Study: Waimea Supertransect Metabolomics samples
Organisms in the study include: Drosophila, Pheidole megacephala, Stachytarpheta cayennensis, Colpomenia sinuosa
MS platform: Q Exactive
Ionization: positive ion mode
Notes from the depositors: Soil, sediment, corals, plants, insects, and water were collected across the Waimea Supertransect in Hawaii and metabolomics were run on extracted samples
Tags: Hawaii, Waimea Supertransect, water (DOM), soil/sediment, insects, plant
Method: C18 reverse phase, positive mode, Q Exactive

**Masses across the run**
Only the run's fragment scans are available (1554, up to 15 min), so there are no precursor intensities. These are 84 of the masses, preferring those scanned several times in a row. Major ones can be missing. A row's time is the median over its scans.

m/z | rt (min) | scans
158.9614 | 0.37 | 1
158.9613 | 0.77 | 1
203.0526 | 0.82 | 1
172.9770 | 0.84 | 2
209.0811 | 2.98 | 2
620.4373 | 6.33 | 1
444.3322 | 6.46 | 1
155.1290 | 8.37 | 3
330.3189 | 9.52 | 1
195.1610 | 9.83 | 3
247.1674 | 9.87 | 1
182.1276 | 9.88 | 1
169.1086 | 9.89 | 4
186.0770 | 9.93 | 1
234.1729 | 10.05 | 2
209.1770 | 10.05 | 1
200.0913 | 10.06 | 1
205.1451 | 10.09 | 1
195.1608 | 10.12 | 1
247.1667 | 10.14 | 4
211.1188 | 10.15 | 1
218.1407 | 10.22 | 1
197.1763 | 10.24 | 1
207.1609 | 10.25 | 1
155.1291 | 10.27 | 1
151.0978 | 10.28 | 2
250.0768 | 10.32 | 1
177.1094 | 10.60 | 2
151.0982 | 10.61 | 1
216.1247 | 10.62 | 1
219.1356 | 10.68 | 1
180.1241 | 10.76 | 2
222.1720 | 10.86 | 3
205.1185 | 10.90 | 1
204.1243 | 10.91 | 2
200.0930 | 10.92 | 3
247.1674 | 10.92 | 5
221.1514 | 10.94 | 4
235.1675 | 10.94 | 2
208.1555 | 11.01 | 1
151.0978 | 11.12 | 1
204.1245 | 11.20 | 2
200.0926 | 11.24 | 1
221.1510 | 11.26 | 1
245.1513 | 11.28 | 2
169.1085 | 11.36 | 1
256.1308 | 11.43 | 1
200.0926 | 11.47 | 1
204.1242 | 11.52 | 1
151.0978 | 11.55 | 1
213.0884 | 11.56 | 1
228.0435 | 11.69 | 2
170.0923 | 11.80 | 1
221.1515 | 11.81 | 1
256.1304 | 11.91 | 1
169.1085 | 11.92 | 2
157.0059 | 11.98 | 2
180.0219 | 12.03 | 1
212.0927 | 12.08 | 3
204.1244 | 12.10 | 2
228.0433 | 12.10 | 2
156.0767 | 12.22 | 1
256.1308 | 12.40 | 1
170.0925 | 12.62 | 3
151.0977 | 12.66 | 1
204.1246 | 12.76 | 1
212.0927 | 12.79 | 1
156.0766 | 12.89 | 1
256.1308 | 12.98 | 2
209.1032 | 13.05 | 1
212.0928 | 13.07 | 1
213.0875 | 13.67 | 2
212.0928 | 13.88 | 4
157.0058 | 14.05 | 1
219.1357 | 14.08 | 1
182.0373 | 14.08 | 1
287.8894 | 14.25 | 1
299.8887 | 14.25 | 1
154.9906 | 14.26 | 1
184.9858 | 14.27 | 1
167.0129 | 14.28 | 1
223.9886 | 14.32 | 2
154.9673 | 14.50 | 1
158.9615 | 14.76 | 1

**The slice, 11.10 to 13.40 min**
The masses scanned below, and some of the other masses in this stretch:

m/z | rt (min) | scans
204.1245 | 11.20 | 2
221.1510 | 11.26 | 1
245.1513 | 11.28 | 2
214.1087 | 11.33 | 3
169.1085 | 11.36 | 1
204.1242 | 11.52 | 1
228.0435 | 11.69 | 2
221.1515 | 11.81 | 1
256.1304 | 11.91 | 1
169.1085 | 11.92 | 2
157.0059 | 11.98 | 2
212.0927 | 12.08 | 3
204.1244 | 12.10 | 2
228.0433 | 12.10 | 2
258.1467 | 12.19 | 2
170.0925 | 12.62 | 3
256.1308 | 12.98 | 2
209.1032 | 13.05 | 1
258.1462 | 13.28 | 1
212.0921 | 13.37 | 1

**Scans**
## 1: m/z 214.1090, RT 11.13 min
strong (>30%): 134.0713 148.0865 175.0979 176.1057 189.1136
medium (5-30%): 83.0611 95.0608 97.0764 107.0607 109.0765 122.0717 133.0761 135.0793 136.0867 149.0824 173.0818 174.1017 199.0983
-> Ion C11H12N5+, likely [M+H]+ of C11H11N5; structure open. A better scan would help confirm this. Estimated probability 0.76.
Fragment ions: 83.0611 C4H7N2+; 95.0608 C5H7N2+; 97.0764 C5H9N2+; 107.0607 C6H7N2+; 109.0765 C6H9N2+; 133.0761 C8H9N2+; 135.0793 C7H9N3+•; 149.0824 C7H9N4+; 175.0979 C9H11N4+

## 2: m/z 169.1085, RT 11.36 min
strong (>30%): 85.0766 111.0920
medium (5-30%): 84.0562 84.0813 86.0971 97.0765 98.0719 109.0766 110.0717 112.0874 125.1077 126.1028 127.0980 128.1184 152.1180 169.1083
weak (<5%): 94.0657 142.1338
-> The ion is C7H13N4O+. Estimated probability 0.98.
Fragment ions: 84.0562 C3H6N3+; 84.0813 C5H10N+; 85.0766 C4H9N2+; 86.0971 C5H12N+; 94.0657 C6H8N+; 97.0765 C5H9N2+; 98.0719 C4H8N3+; 109.0766 C6H9N2+; 110.0717 C5H8N3+; 111.0920 C6H11N2+; 112.0874 C5H10N3+; 126.1028 C6H12N3+; 127.0980 C5H11N4+; 169.1083 C7H13N4O+ (precursor)

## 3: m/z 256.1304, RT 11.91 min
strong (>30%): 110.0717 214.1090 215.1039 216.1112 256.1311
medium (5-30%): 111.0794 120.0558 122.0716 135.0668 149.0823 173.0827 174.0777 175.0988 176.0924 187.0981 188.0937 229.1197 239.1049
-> Level 4: C11H17N3O4 | [M+H]+.
Fragment ions: 110.0717 C5H8N3+; 120.0558 C6H6N3+; 135.0668 C5H11O4+; 149.0823 C6H13O4+; 173.0827 C8H13O4+; 174.0777 C7H12NO4+; 176.0924 C7H14NO4+; 187.0981 C9H15O4+; 188.0937 C8H14NO4+; 214.1090 C10H16NO4+; 215.1039 C9H15N2O4+; 229.1197 C10H17N2O4+; 239.1049 C11H15N2O4+; 256.1311 C11H18N3O4+ (precursor)

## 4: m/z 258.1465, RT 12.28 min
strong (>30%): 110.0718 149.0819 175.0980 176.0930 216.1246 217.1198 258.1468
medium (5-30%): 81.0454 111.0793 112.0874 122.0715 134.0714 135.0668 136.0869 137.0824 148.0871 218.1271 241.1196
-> Level 4: C11H19N3O4 | [M+H]+.
Fragment ions: 81.0454 C4H5N2+; 110.0718 C5H8N3+; 112.0874 C5H10N3+; 135.0668 C5H11O4+; 137.0824 C5H13O4+; 148.0871 C8H10N3+; 149.0819 C6H13O4+; 175.0980 C8H15O4+; 176.0930 C7H14NO4+; 216.1246 C10H18NO4+; 217.1198 C9H17N2O4+; 241.1196 C11H17N2O4+; 258.1468 C11H20N3O4+ (precursor)

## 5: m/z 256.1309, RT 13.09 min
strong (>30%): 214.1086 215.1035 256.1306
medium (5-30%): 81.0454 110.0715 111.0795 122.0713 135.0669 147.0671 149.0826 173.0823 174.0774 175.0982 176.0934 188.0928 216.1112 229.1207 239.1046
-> Formula C11H17N3O4 ([M+H]+), rings plus double bonds: 5. No structure assigned.
Fragment ions: 81.0454 C4H5N2+; 110.0715 C5H8N3+; 135.0669 C5H11O4+; 149.0826 C6H13O4+; 173.0823 C8H13O4+; 174.0774 C7H12NO4+; 175.0982 C8H15O4+; 176.0934 C7H14NO4+; 188.0928 C8H14NO4+; 214.1086 C10H16NO4+; 215.1035 C9H15N2O4+; 239.1046 C11H15N2O4+; 256.1306 C11H18N3O4+ (precursor)

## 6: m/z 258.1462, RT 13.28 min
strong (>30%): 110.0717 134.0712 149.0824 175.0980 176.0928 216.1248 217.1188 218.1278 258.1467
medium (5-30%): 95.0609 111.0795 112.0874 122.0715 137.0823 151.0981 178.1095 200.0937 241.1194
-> C11H20N3O4+ fits the precursor's mass; [M+H]+ of C11H19N3O4. Structure not assigned.
Fragment ions: 95.0609 C5H7N2+; 110.0717 C5H8N3+; 112.0874 C5H10N3+; 137.0823 C5H13O4+; 149.0824 C6H13O4+; 151.0981 C6H15O4+; 175.0980 C8H15O4+; 176.0928 C7H14NO4+; 200.0937 C9H14NO4+; 216.1248 C10H18NO4+; 217.1188 C9H17N2O4+; 241.1194 C11H17N2O4+; 258.1467 C11H20N3O4+ (precursor)

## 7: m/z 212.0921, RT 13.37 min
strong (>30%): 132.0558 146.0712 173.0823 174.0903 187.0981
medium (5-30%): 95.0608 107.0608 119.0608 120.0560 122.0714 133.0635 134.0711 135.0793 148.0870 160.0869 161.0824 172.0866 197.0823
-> The ion is C9H11N5Na+. This ion alone may not settle the call. Estimated probability 0.95.
Fragment ions: 95.0608 C5H7N2+; 107.0608 C6H7N2+; 119.0608 C7H7N2+; 120.0560 C6H6N3+; 132.0558 C7H6N3+; 133.0635 C7H7N3+•; 135.0793 C7H9N3+•; 146.0712 C8H8N3+; 148.0870 C8H10N3+; 160.0869 C9H10N3+; 161.0824 C8H9N4+; 173.0823 C9H9N4+; 174.0903 C9H10N4+•

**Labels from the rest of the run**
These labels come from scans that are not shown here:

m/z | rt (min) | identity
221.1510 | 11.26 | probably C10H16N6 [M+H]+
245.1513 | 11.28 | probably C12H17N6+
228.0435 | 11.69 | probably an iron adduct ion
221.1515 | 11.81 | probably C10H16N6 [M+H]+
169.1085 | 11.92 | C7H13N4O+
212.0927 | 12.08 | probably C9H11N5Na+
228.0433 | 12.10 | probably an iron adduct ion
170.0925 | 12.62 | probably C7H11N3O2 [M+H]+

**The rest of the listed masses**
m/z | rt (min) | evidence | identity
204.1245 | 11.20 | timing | probably [M+H-NH3]+ of the molecule that gives 221.1510 (C10H16N6)
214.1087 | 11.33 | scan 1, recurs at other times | probably C11H11N5 [M+H]+ (perhaps background, or a peak's tail)
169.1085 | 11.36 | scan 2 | C7H13N4O+
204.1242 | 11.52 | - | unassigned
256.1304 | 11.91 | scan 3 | probably C11H17N3O4 [M+H]+
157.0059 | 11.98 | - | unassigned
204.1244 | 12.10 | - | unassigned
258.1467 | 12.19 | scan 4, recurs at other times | probably C11H19N3O4 [M+H]+ (perhaps background, or a peak's tail)
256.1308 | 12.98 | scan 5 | probably C11H17N3O4 [M+H]+
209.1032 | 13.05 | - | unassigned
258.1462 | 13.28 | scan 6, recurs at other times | probably C11H19N3O4 [M+H]+ (perhaps background, or a peak's tail)
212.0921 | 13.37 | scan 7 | probably C9H11N5Na+

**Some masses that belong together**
- At 11.26 min, 2 masses probably come from one molecule, C10H16N6: 221.1510 [M+H]+ and 204.1245 [M+H-NH3]+.